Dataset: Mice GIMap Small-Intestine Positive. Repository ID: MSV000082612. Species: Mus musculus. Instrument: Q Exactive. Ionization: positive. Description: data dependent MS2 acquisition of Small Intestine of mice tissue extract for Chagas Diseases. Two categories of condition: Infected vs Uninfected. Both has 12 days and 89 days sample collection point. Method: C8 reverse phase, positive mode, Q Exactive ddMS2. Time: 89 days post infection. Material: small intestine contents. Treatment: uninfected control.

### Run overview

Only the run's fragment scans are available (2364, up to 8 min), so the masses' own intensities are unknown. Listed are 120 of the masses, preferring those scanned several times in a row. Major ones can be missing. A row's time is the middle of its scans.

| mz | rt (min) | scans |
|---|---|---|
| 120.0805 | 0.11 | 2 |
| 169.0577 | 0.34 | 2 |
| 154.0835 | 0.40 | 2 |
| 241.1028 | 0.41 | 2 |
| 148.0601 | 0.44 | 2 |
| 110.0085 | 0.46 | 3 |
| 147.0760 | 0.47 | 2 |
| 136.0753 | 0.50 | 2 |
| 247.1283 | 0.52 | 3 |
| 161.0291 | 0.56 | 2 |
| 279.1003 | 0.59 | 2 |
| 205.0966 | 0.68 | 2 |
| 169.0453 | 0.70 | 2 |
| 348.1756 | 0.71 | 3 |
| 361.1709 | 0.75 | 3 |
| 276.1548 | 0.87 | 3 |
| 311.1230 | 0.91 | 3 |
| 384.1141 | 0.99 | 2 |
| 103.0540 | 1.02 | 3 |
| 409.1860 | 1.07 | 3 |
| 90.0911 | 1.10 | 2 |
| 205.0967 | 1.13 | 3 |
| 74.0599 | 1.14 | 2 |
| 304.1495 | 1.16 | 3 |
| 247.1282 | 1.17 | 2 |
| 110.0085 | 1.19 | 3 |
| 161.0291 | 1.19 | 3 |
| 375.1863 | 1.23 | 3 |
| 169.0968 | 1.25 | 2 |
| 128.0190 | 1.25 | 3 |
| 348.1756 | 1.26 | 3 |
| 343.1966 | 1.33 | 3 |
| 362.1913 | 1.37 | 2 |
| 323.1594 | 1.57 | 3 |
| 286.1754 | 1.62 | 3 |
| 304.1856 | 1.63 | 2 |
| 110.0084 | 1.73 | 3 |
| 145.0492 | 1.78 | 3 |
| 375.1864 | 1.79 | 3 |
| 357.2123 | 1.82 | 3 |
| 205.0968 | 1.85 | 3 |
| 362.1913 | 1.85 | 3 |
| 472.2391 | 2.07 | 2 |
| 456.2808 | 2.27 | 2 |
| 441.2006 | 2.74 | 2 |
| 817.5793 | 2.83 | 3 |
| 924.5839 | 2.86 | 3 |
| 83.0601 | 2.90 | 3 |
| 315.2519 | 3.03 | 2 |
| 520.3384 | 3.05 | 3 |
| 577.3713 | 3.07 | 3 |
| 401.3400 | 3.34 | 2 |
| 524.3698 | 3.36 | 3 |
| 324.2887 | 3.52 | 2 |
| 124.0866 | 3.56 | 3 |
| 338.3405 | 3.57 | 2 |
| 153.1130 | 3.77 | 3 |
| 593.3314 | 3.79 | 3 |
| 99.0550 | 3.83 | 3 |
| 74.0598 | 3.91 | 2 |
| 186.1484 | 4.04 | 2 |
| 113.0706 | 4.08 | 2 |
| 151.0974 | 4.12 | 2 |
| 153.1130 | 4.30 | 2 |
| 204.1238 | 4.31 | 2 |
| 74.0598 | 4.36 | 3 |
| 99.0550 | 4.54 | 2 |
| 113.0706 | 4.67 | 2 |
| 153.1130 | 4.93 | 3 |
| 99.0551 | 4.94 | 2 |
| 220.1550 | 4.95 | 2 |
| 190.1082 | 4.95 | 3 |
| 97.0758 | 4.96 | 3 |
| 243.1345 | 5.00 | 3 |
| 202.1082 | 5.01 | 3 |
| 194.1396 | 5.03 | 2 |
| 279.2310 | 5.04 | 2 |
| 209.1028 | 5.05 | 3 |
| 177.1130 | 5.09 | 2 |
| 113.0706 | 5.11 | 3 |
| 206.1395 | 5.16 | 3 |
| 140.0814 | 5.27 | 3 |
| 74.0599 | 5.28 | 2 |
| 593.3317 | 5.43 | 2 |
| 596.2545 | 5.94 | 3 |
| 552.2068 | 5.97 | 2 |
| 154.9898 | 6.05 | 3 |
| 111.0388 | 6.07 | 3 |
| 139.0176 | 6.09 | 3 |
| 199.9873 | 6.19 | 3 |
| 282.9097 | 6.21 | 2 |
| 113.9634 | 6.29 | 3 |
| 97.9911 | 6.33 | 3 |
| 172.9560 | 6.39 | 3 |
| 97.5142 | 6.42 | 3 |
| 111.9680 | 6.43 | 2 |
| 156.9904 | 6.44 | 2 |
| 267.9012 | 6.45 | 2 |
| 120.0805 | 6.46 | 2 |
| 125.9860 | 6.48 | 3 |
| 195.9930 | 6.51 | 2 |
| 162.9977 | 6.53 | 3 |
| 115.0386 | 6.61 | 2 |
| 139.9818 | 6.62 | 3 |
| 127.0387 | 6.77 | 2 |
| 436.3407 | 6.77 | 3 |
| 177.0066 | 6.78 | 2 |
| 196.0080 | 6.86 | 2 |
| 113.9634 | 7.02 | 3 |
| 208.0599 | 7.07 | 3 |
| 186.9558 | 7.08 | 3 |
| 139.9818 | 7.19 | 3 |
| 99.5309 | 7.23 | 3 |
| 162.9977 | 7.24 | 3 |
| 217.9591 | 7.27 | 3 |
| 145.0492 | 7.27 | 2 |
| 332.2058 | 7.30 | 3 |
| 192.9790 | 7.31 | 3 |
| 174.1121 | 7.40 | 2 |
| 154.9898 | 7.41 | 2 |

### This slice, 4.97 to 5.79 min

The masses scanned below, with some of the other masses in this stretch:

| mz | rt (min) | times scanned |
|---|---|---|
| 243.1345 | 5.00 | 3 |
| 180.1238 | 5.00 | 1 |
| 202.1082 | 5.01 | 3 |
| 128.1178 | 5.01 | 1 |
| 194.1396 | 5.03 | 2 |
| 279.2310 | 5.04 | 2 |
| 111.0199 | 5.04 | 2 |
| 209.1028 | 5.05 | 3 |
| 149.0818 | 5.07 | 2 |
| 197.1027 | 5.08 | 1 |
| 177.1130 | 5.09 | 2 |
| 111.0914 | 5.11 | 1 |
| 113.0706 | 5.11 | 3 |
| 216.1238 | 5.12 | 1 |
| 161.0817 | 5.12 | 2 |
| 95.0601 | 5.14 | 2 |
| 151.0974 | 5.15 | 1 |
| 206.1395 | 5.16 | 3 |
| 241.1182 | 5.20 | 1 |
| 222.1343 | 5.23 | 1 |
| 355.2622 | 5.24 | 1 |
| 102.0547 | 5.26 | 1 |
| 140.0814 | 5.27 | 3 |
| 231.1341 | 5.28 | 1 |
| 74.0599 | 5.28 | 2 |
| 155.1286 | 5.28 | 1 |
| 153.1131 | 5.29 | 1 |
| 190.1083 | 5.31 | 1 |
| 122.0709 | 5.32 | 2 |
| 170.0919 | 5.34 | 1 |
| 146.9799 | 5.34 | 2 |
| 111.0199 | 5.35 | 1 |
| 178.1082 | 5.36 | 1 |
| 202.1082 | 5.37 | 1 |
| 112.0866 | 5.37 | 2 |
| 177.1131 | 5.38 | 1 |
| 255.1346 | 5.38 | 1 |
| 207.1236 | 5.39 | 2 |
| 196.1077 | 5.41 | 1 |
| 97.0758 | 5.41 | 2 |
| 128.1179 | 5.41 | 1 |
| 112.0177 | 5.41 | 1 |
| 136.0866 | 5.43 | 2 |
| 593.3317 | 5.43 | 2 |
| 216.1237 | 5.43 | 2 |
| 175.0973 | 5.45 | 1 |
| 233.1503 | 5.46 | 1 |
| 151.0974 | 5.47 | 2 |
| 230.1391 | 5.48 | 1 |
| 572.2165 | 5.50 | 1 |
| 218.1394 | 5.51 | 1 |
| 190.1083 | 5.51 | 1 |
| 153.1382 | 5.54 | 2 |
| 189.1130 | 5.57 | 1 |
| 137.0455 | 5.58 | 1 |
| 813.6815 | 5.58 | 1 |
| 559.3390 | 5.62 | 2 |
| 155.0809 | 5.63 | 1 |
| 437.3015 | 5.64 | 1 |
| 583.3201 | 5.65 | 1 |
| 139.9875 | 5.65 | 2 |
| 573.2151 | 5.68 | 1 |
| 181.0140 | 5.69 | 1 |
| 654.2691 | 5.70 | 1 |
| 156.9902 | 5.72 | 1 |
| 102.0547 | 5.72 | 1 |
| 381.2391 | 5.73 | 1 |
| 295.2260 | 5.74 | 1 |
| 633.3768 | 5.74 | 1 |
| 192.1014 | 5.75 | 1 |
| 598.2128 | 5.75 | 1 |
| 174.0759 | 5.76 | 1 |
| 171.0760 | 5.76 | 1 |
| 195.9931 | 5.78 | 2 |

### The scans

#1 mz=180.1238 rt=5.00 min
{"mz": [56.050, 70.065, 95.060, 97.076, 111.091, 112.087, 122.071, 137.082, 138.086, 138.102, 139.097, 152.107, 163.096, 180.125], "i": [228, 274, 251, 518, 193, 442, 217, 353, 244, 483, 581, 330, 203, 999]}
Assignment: Ion formula C8H14N5+; adduct and structure open. Confidence 0.99.
Peak formulas, by exact mass: 56.050 C3H6N+; 70.065 C4H8N+; 95.060 C5H7N2+ (C3H7N3 lost); 97.076 C5H9N2+ (C3H5N3 lost); 111.091 C6H11N2+ (C2H3N3 lost); 112.087 C5H10N3+ (C3H4N2 lost); 122.071 C6H8N3+ (C2H6N2 lost); 137.082 C6H9N4+ (C2H5N lost); 138.102 C7H12N3+ (CH2N2 lost); 139.097 C6H11N4+ (C2H3N lost); 180.125 precursor

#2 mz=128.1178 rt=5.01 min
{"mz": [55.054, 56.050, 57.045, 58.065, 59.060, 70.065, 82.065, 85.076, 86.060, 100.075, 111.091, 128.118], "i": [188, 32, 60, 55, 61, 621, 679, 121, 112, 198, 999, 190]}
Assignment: Ion formula C6H14N3+; adduct and structure open. Confidence 1.00.
Peak formulas, by exact mass: 55.054 C4H7+ (C2H7N3 lost); 57.045 C2H5N2+ (C4H9N lost); 58.065 C3H8N+ (C3H6N2 lost); 59.060 C2H7N2+ (C4H7N lost); 70.065 C4H8N+ (C2H6N2 lost); 82.065 C5H8N+ (CH6N2 lost); 85.076 C4H9N2+ (C2H5N lost); 111.091 C6H11N2+ (NH3 lost); 128.118 precursor

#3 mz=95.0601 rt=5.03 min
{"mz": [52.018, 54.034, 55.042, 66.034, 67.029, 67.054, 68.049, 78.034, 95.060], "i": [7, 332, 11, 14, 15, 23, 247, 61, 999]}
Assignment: Ion formula C5H7N2+; adduct and structure open. Confidence 1.00. Likely class: Organonitrogen compounds.
Peak formulas, by exact mass: 54.034 C3H4N+ (C2H3N lost); 66.034 C4H4N+ (CH3N lost); 67.029 C3H3N2+ (C2H4 lost); 68.049 C4H6N+ (HCN lost); 78.034 C5H4N+ (NH3 lost); 95.060 precursor

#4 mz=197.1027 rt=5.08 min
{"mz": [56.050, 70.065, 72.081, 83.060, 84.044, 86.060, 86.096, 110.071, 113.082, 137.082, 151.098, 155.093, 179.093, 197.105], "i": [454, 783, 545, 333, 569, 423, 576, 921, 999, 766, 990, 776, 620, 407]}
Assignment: Ion formula probably C8H13N4O2+. Confidence 0.77.
Peak formulas, by exact mass: 56.050 C3H6N+; 70.065 C4H8N+; 72.081 C4H10N+; 83.060 C4H7N2+; 84.044 C4H6NO+; 86.060 C4H8NO+; 86.096 C5H12N+; 110.071 C5H8N3+ (C3H5NO2 lost); 113.082 C4H9N4+ (C4H4O2 lost); 137.082 C6H9N4+ (C2H4O2 lost); 151.098 C7H11N4+ (CH2O2 lost); 155.093 C6H11N4O+ (C2H2O lost); 179.093 C8H11N4O+ (H2O lost); 197.105 precursor

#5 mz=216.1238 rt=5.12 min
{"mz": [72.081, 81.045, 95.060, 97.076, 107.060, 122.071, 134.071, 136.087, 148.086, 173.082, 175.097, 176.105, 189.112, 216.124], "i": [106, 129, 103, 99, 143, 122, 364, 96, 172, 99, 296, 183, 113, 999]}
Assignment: Ion formula C11H14N5+; adduct and structure open. Confidence 1.00.
Peak formulas, by exact mass: 72.081 C4H10N+; 81.045 C4H5N2+; 95.060 C5H7N2+; 97.076 C5H9N2+; 107.060 C6H7N2+; 122.071 C6H8N3+ (C5H6N2 lost); 134.071 C7H8N3+ (C4H6N2 lost); 136.087 C7H10N3+ (C4H4N2 lost); 148.086 C8H10N3+ (C3H4N2 lost); 173.082 C9H9N4+ (C2H5N lost); 175.097 C9H11N4+ (C2H3N lost); 176.105 C9H12N4+•; 189.112 C10H13N4+ (HCN lost); 216.124 precursor

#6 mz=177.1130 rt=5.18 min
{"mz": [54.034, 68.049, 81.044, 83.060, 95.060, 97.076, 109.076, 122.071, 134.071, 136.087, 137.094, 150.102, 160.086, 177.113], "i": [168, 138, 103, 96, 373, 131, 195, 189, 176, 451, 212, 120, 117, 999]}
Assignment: Ion formula C9H13N4+; adduct and structure open. Confidence 1.00.
Peak formulas, by exact mass: 54.034 C3H4N+; 68.049 C4H6N+; 81.044 C4H5N2+ (C5H8N2 lost); 83.060 C4H7N2+ (C5H6N2 lost); 95.060 C5H7N2+ (C4H6N2 lost); 97.076 C5H9N2+ (C4H4N2 lost); 109.076 C6H9N2+ (C3H4N2 lost); 122.071 C6H8N3+ (C3H5N lost); 134.071 C7H8N3+ (C2H5N lost); 136.087 C7H10N3+ (C2H3N lost); 137.094 C7H11N3+•; 150.102 C8H12N3+ (HCN lost); 160.086 C9H10N3+ (NH3 lost); 177.113 precursor

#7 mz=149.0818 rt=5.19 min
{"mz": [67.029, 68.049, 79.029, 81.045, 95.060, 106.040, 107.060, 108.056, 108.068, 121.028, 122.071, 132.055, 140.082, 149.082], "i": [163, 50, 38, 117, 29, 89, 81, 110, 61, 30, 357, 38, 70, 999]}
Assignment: Ion formula C7H9N4+; adduct and structure open. Confidence 1.00.
Peak formulas, by exact mass: 67.029 C3H3N2+ (C4H6N2 lost); 68.049 C4H6N+ (C3H3N3 lost); 79.029 C4H3N2+ (C3H6N2 lost); 81.045 C4H5N2+ (C3H4N2 lost); 95.060 C5H7N2+ (C2H2N2 lost); 106.040 C5H4N3+ (C2H5N lost); 107.060 C6H7N2+ (CH2N2 lost); 108.056 C5H6N3+ (C2H3N lost); 108.068 C6H8N2+•; 122.071 C6H8N3+ (HCN lost); 132.055 C7H6N3+ (NH3 lost); 149.082 precursor

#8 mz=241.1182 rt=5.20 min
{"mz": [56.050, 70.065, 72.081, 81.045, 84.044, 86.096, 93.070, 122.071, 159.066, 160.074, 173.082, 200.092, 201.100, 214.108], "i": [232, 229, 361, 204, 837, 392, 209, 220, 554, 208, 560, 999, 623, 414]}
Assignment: Neutral losses: HCN to 214.108. By mass alone: 173.082 C9H9N4+, 159.066 C8H7N4+, 122.071 C6H8N3+, 93.070 C7H9+, 86.096 C5H12N+, 84.044 C4H6NO+, 81.045 C4H5N2+, 72.081 C4H10N+, 70.065 C4H8N+, 56.050 C3H6N+. Often a marker: 86.096 (leucine or isoleucine immonium), 84.044 (glutamate or glutamine fragment), 70.065 (proline immonium); isomers are possible.

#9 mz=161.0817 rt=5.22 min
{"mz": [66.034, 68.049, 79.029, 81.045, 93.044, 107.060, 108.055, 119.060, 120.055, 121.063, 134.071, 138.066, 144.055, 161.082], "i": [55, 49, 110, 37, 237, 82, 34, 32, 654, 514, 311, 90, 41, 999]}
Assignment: Ion formula C8H9N4+; adduct and structure open. Confidence 1.00.
Peak formulas, by exact mass: 66.034 C4H4N+ (C4H5N3 lost); 68.049 C4H6N+ (C4H3N3 lost); 79.029 C4H3N2+ (C4H6N2 lost); 81.045 C4H5N2+ (C4H4N2 lost); 93.044 C5H5N2+ (C3H4N2 lost); 107.060 C6H7N2+ (C2H2N2 lost); 108.055 C5H6N3+ (C3H3N lost); 119.060 C7H7N2+ (CH2N2 lost); 120.055 C6H6N3+ (C2H3N lost); 121.063 C6H7N3+•; 134.071 C7H8N3+ (HCN lost); 144.055 C8H6N3+ (NH3 lost); 161.082 precursor

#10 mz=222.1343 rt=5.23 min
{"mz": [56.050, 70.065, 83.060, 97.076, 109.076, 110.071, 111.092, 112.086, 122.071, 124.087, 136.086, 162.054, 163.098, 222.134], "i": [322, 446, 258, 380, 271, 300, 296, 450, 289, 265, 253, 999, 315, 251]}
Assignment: Ion formula probably C10H16N5O+. Another ion of the same compound would help confirm this. Confidence 0.88.
Peak formulas, by exact mass: 56.050 C3H6N+; 70.065 C4H8N+; 83.060 C4H7N2+; 97.076 C5H9N2+; 109.076 C6H9N2+; 110.071 C5H8N3+; 111.092 C6H11N2+; 112.086 C5H10N3+; 122.071 C6H8N3+; 124.087 C6H10N3+ (C4H6N2O lost); 136.086 C7H10N3+ (C3H6N2O lost); 163.098 C8H11N4+ (C2H5NO lost); 222.134 precursor

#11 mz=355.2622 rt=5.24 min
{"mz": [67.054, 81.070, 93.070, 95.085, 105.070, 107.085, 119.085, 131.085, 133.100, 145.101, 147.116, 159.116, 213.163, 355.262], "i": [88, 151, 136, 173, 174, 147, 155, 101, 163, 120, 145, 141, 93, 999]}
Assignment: By mass alone: 159.116 C12H15+, 147.116 C11H15+, 145.101 C11H13+, 131.085 C10H11+, 119.085 C9H11+, 107.085 C8H11+, 105.070 C8H9+, 95.085 C7H11+, 93.070 C7H9+, 81.070 C6H9+, 67.054 C5H7+.

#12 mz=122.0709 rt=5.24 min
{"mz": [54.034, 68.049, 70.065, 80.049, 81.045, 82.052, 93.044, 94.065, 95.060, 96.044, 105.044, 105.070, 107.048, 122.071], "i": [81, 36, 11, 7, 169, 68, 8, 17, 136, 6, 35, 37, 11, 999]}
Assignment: Ion formula C6H8N3+; adduct and structure open. Confidence 1.00.
Peak formulas, by exact mass: 54.034 C3H4N+ (C3H4N2 lost); 68.049 C4H6N+ (C2H2N2 lost); 80.049 C5H6N+ (CH2N2 lost); 81.045 C4H5N2+ (C2H3N lost); 93.044 C5H5N2+ (CH3N lost); 95.060 C5H7N2+ (HCN lost); 105.044 C6H5N2+ (NH3 lost); 122.071 precursor

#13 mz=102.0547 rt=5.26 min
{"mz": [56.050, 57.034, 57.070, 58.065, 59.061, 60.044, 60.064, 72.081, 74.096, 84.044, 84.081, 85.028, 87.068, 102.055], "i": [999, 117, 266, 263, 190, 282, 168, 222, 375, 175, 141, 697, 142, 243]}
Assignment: Ion formula C4H8NO2+; adduct and structure open. Confidence 1.00.
Structure candidates, most likely first: Homoserine lactone, NC1CCOC1=O as [M+H]+, p=0.12; 2-aminobut-3-enoic acid, C=CC(N)C(=O)O as [M+H]+, p=0.06; 4-aminooxolan-2-one, NC1COC(=O)C1 as [M+H]+, p=0.05; .gamma.-Amino-.beta.-hydroxybutyric acid, NCC(O)CC(=O)O as [M+H-H2O]+, p=0.05; 5-aminooxolan-2-one, NC1CCC(=O)O1 as [M+H]+, p=0.04; other, p=0.68
Peak formulas, by exact mass: 56.050 C3H6N+ (CH2O2 lost); 57.034 C3H5O+ (CH3NO lost); 58.065 C3H8N+ (CO2 lost); 60.044 C2H6NO+ (C2H2O lost); 84.044 C4H6NO+ (H2O lost); 85.028 C4H5O2+ (NH3 lost); 102.055 precursor

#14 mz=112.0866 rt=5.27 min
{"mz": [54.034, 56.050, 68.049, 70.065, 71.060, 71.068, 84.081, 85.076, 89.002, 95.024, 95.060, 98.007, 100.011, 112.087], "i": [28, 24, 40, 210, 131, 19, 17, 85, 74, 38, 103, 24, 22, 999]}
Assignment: Ion formula C5H10N3+; adduct and structure open. Confidence 1.00.
Peak formulas, by exact mass: 54.034 C3H4N+ (C2H6N2 lost); 56.050 C3H6N+ (C2H4N2 lost); 68.049 C4H6N+ (CH4N2 lost); 70.065 C4H8N+ (CH2N2 lost); 71.060 C3H7N2+ (C2H3N lost); 85.076 C4H9N2+ (HCN lost); 95.060 C5H7N2+ (NH3 lost); 112.087 precursor

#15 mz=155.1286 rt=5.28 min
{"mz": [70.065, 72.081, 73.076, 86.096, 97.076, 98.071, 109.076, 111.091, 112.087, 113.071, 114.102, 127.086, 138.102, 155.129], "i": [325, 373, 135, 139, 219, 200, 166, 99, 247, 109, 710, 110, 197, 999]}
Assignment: Ion formula C7H15N4+; adduct and structure open. Confidence 1.00.
Peak formulas, by exact mass: 70.065 C4H8N+ (C3H7N3 lost); 72.081 C4H10N+ (C3H5N3 lost); 73.076 C3H9N2+ (C4H6N2 lost); 86.096 C5H12N+ (C2H3N3 lost); 97.076 C5H9N2+ (C2H6N2 lost); 98.071 C4H8N3+ (C3H7N lost); 109.076 C6H9N2+ (CH6N2 lost); 111.091 C6H11N2+ (CH4N2 lost); 112.087 C5H10N3+ (C2H5N lost); 114.102 C5H12N3+ (C2H3N lost); 138.102 C7H12N3+ (NH3 lost); 155.129 precursor

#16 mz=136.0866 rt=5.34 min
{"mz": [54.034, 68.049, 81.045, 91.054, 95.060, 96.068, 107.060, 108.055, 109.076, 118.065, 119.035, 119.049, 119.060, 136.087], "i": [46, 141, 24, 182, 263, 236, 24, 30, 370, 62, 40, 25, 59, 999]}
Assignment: Ion formula C7H10N3+; adduct and structure open. Confidence 1.00.
Peak formulas, by exact mass: 54.034 C3H4N+ (C4H6N2 lost); 68.049 C4H6N+ (C3H4N2 lost); 81.045 C4H5N2+ (C3H5N lost); 95.060 C5H7N2+ (C2H3N lost); 107.060 C6H7N2+ (CH3N lost); 108.055 C5H6N3+ (C2H4 lost); 109.076 C6H9N2+ (HCN lost); 119.060 C7H7N2+ (NH3 lost); 136.087 precursor

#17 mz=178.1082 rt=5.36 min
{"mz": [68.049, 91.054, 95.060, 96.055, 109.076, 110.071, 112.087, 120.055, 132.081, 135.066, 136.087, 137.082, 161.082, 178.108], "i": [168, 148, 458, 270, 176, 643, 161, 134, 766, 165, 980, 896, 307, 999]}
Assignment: Ion formula C8H12N5+; adduct and structure open. Confidence 1.00.
Peak formulas, by exact mass: 68.049 C4H6N+; 95.060 C5H7N2+ (C3H5N3 lost); 96.055 C4H6N3+ (C4H6N2 lost); 109.076 C6H9N2+ (C2H3N3 lost); 110.071 C5H8N3+ (C3H4N2 lost); 112.087 C5H10N3+ (C3H2N2 lost); 120.055 C6H6N3+ (C2H6N2 lost); 135.066 C6H7N4+ (C2H5N lost); 136.087 C7H10N3+ (CH2N2 lost); 137.082 C6H9N4+ (C2H3N lost); 161.082 C8H9N4+ (NH3 lost); 178.108 precursor

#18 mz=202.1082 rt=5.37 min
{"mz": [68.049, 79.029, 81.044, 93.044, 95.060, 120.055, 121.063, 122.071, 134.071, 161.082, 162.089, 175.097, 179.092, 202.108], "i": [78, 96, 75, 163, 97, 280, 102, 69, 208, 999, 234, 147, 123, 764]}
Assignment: Ion formula C10H12N5+; adduct and structure open. Confidence 0.99.
Peak formulas, by exact mass: 68.049 C4H6N+; 79.029 C4H3N2+; 81.044 C4H5N2+; 93.044 C5H5N2+; 95.060 C5H7N2+; 120.055 C6H6N3+ (C4H6N2 lost); 121.063 C6H7N3+•; 122.071 C6H8N3+ (C4H4N2 lost); 134.071 C7H8N3+ (C3H4N2 lost); 161.082 C8H9N4+ (C2H3N lost); 162.089 C8H10N4+•; 175.097 C9H11N4+ (HCN lost); 202.108 precursor

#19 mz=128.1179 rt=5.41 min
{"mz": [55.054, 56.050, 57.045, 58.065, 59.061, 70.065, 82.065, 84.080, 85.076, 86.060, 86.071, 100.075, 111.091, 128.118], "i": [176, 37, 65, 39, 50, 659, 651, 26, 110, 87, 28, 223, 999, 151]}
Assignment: Ion formula C6H14N3+; adduct and structure open. Confidence 1.00.
Peak formulas, by exact mass: 55.054 C4H7+ (C2H7N3 lost); 57.045 C2H5N2+ (C4H9N lost); 59.061 C2H7N2+ (C4H7N lost); 70.065 C4H8N+ (C2H6N2 lost); 82.065 C5H8N+ (CH6N2 lost); 85.076 C4H9N2+ (C2H5N lost); 111.091 C6H11N2+ (NH3 lost); 128.118 precursor

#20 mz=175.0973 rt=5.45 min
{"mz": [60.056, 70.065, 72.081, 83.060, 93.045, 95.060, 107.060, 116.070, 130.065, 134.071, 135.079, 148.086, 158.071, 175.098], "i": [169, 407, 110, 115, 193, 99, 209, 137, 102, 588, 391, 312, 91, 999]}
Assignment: Ion formula C9H11N4+; adduct and structure open. Confidence 0.99.
Peak formulas, by exact mass: 70.065 C4H8N+; 83.060 C4H7N2+ (C5H4N2 lost); 93.045 C5H5N2+ (C4H6N2 lost); 95.060 C5H7N2+ (C4H4N2 lost); 107.060 C6H7N2+ (C3H4N2 lost); 134.071 C7H8N3+ (C2H3N lost); 135.079 C7H9N3+•; 148.086 C8H10N3+ (HCN lost); 158.071 C9H8N3+ (NH3 lost); 175.098 precursor

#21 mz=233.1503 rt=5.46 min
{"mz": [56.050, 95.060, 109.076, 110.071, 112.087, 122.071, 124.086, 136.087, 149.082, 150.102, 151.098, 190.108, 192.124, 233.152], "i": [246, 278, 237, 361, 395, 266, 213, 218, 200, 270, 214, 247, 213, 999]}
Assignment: Ion formula C11H17N6+; adduct and structure open. Another ion of the same compound would help confirm this. Confidence 0.98.
Peak formulas, by exact mass: 56.050 C3H6N+; 95.060 C5H7N2+; 109.076 C6H9N2+; 110.071 C5H8N3+; 112.087 C5H10N3+; 122.071 C6H8N3+; 124.086 C6H10N3+; 136.087 C7H10N3+ (C4H7N3 lost); 149.082 C7H9N4+ (C4H8N2 lost); 150.102 C8H12N3+ (C3H5N3 lost); 151.098 C7H11N4+ (C4H6N2 lost); 190.108 C9H12N5+ (C2H5N lost); 192.124 C9H14N5+ (C2H3N lost); 233.152 precursor

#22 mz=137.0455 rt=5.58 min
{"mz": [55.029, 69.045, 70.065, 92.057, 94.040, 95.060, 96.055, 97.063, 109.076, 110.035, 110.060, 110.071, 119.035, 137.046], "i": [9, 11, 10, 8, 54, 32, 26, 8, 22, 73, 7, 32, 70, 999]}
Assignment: C5H5N4O+; most likely C5H4N4O as [M+H]+. No structure assigned. Confidence 1.00.
Structure candidates for C5H4N4O [M+H]+, most likely first: Hypoxanthine, Oc1ncnc2nc[nH]c12, p=0.20; Allopurinol, Oc1ncnc2n[nH]cc12, p=0.12; 3H-[1,2,4]triazolo[1,5-c]pyrimidin-7-one, O=c1cc2nc[nH]n2cn1, p=0.04; other, p=0.64
Peak formulas, by exact mass: 55.029 C2H3N2+ (C3H2N2O lost); 69.045 C3H5N2+ (C2N2O lost); 94.040 C4H4N3+ (HNCO lost); 110.035 C4H4N3O+ (HCN lost); 119.035 C5H3N4+ (H2O lost); 137.046 precursor

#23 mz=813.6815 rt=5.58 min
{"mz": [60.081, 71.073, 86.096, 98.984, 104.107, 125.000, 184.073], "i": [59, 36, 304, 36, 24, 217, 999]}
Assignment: [M+H]+ of SM 42:2;O2, C47H93N2O6P (rule-based lipid annotation).
Peak formulas, by exact mass: 60.081 C3H10N+; 86.096 C5H12N+; 125.000 C2H6O4P+; 184.073 C5H15NO4P+

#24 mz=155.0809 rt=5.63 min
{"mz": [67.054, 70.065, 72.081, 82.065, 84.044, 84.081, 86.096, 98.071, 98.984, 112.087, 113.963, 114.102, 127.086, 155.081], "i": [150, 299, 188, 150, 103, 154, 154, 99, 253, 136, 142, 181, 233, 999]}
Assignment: Ion formula C7H11N2O2+; adduct and structure open. Confidence 0.99.
Peak formulas, by exact mass: 67.054 C5H7+ (C2H4N2O2 lost); 70.065 C4H8N+ (C3H3NO2 lost); 72.081 C4H10N+ (C3HNO2 lost); 82.065 C5H8N+ (C2H3NO2 lost); 84.044 C4H6NO+ (C3H5NO lost); 84.081 C5H10N+ (C2HNO2 lost); 127.086 C6H11N2O+ (CO lost); 155.081 precursor

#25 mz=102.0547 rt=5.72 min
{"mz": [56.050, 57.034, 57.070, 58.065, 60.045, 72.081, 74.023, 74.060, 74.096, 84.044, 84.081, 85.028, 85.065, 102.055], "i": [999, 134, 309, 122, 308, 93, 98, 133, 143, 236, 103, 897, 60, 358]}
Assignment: Ion formula C4H8NO2+; adduct and structure open. May be an in-source fragment. Confidence 1.00.
Peak formulas, by exact mass: 56.050 C3H6N+ (CH2O2 lost); 57.034 C3H5O+ (CH3NO lost); 58.065 C3H8N+ (CO2 lost); 60.045 C2H6NO+ (C2H2O lost); 74.023 C2H4NO2+ (C2H4 lost); 74.060 C3H8NO+ (CO lost); 84.044 C4H6NO+ (H2O lost); 85.028 C4H5O2+ (NH3 lost); 102.055 precursor

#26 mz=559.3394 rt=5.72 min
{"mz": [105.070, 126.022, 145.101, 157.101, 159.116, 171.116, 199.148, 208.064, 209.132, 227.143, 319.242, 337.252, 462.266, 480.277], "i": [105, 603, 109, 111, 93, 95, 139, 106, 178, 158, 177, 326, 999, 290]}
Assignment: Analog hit: Taurocholic acid | CC(CCC(=O)NCCS(=O)(=O)O)C1CCC2C3C(O)CC4CC(O)CCC4(C)C3CC(O)C12C | [M+NH4]+ | delta +26.0157 | +C2H2. Ion C28H51N2O7S+, neutral C28H47NO7S. Reads as C2H2 more (two carbons and a double bond). The link is tentative.
Peak formulas, by exact mass: 105.070 C8H9+; 126.022 C2H8NO3S+; 145.101 C11H13+; 157.101 C12H13+; 159.116 C12H15+; 171.116 C13H15+; 199.148 C15H19+; 208.064 C7H14NO4S+; 227.143 C16H19O+; 337.252 C16H37N2O3S+; 462.266 C26H40NO4S+; 480.277 C26H42NO5S+

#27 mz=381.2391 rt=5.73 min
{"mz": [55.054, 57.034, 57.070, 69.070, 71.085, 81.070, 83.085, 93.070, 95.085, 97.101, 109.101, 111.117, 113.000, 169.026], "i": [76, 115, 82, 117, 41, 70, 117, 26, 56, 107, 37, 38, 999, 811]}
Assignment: By mass alone: 97.101 C7H13+, 95.085 C7H11+, 83.085 C6H11+, 81.070 C6H9+, 69.070 C5H9+, 57.070 C4H9+, 57.034 C3H5O+, 55.054 C4H7+. Tentative formulas, best first: C18H38O6P+, score 0.35; C23H34NaO3+, score 0.10.

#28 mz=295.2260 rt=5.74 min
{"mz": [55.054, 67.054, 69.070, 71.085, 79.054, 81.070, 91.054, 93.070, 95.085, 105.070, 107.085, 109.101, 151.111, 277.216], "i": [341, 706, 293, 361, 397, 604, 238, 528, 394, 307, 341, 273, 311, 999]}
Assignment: Lipid FA 18:3;O (C18H30O3, [M+H]+), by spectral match. Only the carbons, unsaturation and extra oxygens of the chain are known. Belongs to fatty acid.
Peak formulas, by exact mass: 55.054 C4H7+; 67.054 C5H7+; 69.070 C5H9+; 71.085 C5H11+; 79.054 C6H7+; 81.070 C6H9+; 91.054 C7H7+; 93.070 C7H9+; 95.085 C7H11+; 105.070 C8H9+; 107.085 C8H11+; 109.101 C8H13+; 151.111 C10H15O+; 277.216 C18H29O2+ (H2O lost)

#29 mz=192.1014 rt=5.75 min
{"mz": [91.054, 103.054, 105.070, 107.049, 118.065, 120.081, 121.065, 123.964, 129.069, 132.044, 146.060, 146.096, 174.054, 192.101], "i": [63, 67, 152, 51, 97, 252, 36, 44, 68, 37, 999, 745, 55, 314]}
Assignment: Ion formula C11H14NO2+; adduct and structure open. Confidence 0.99.
Peak formulas, by exact mass: 91.054 C7H7+; 103.054 C8H7+ (C3H7NO2 lost); 105.070 C8H9+ (C3H5NO2 lost); 107.049 C7H7O+ (C4H7NO lost); 118.065 C8H8N+ (C3H6O2 lost); 120.081 C8H10N+ (C3H4O2 lost); 129.069 C10H9+ (CH5NO2 lost); 146.060 C9H8NO+ (C2H6O lost); 146.096 C10H12N+ (CH2O2 lost); 192.101 precursor

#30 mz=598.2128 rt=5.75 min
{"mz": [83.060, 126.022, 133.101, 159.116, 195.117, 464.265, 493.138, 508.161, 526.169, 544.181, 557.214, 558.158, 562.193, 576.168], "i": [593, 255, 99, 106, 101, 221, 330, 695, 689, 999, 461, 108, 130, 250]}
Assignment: Neutral losses: 2 H2O to 562.193, 3 H2O to 544.181. By mass alone: 159.116 C12H15+, 133.101 C10H13+, 83.060 C4H7N2+.

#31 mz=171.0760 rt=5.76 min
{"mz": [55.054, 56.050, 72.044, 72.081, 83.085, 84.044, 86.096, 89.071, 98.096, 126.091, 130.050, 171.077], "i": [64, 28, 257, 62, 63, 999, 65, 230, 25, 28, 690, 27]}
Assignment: Ion formula C7H11N2O3+; adduct and structure open. Confidence 1.00. Likely class: Carboxylic acids and derivatives.
Peak formulas, by exact mass: 55.054 C4H7+; 72.044 C3H6NO+ (C4H5NO2 lost); 72.081 C4H10N+ (C3HNO3 lost); 83.085 C6H11+ (CN2O3 lost); 84.044 C4H6NO+ (C3H5NO2 lost); 89.071 C3H9N2O+ (C4H2O2 lost); 130.050 C5H8NO3+ (C2H3N lost); 171.077 precursor

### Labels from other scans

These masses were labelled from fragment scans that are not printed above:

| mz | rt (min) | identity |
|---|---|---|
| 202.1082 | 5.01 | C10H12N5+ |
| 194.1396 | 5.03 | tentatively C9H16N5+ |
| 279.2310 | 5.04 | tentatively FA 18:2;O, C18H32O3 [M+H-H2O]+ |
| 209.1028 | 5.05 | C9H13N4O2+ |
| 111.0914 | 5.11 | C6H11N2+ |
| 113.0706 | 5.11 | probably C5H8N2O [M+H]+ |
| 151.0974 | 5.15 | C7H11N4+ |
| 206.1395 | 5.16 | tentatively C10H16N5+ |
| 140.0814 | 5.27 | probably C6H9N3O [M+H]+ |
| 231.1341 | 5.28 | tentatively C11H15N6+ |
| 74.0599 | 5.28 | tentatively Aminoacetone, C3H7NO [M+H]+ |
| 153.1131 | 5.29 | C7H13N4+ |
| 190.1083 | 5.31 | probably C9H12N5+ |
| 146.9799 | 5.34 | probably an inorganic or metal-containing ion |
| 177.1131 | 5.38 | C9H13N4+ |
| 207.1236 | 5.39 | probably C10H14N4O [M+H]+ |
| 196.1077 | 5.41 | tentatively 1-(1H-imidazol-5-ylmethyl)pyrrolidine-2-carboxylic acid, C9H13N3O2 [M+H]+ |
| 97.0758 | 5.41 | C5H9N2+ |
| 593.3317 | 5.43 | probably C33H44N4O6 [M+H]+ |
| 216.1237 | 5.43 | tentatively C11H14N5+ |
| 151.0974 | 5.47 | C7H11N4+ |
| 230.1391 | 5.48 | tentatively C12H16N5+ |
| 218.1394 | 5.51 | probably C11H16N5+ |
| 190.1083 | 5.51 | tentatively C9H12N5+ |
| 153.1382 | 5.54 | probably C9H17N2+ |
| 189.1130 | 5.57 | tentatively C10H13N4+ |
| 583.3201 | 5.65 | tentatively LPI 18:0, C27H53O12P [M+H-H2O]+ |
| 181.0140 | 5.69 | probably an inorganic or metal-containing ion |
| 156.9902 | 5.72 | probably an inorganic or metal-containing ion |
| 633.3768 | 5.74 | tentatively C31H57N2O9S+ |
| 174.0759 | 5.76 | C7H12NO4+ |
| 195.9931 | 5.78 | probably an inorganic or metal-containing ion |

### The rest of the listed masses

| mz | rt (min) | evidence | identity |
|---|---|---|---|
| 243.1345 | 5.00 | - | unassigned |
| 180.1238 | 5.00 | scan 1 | C8H14N5+ |
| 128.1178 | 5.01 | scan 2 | C6H14N3+ |
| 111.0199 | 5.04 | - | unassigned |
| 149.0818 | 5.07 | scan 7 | C7H9N4+ |
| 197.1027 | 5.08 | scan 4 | tentatively C8H13N4O2+ |
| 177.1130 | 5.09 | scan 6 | C9H13N4+ |
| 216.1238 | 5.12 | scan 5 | C11H14N5+ |
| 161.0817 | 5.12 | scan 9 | C8H9N4+ |
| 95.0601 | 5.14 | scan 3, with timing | probably [M+H-H2O]+ of the molecule that gives 113.0706 (C5H8N2O) |
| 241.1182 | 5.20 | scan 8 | unassigned |
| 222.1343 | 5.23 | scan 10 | tentatively C10H16N5O+ |
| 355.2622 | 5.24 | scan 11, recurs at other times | unassigned (perhaps background, or a peak's tail) |
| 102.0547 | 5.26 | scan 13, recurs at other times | C4H8NO2+ (perhaps background, or a peak's tail) |
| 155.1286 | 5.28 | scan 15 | C7H15N4+ |
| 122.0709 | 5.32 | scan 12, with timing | probably [M+H-H2O]+ of the molecule that gives 140.0814 (C6H9N3O) |
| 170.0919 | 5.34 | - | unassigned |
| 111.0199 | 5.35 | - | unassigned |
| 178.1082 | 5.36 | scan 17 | C8H12N5+ |
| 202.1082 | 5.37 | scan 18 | C10H12N5+ |
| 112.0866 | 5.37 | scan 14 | C5H10N3+ |
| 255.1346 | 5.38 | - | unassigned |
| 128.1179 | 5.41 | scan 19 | C6H14N3+ |
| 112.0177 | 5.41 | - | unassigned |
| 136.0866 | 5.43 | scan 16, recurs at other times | C7H10N3+ (perhaps background, or a peak's tail) |
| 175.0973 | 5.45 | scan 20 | C9H11N4+ |
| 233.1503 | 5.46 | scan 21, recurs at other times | probably C11H17N6+ (perhaps background, or a peak's tail) |
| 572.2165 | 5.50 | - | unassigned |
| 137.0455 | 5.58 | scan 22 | probably C5H4N4O [M+H]+ |
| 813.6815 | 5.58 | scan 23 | SM 42:2;O2, C47H93N2O6P [M+H]+ |
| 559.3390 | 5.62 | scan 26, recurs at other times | probably C28H47NO7S [M+NH4]+ (perhaps background, or a peak's tail) |
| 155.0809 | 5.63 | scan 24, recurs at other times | C7H11N2O2+ (perhaps background, or a peak's tail) |
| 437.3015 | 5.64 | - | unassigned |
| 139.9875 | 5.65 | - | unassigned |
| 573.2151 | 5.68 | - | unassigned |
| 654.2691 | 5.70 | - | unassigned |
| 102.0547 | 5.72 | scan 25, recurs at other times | C4H8NO2+ (perhaps background, or a peak's tail) |
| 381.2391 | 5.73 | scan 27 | unassigned |
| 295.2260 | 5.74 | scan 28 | putatively FA 18:3;O, C18H30O3 [M+H]+ |
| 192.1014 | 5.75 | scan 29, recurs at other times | C11H14NO2+ (perhaps background, or a peak's tail) |
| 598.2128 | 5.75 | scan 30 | unassigned |
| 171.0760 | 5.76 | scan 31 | C7H11N2O3+ |

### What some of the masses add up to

- At 5.11 min, 2 masses probably come from one molecule, C5H8N2O: 113.0706 [M+H]+ and 95.0601 [M+H-H2O]+.
- At 5.27 min, 2 masses probably come from one molecule, C6H9N3O: 140.0814 [M+H]+ and 122.0709 [M+H-H2O]+.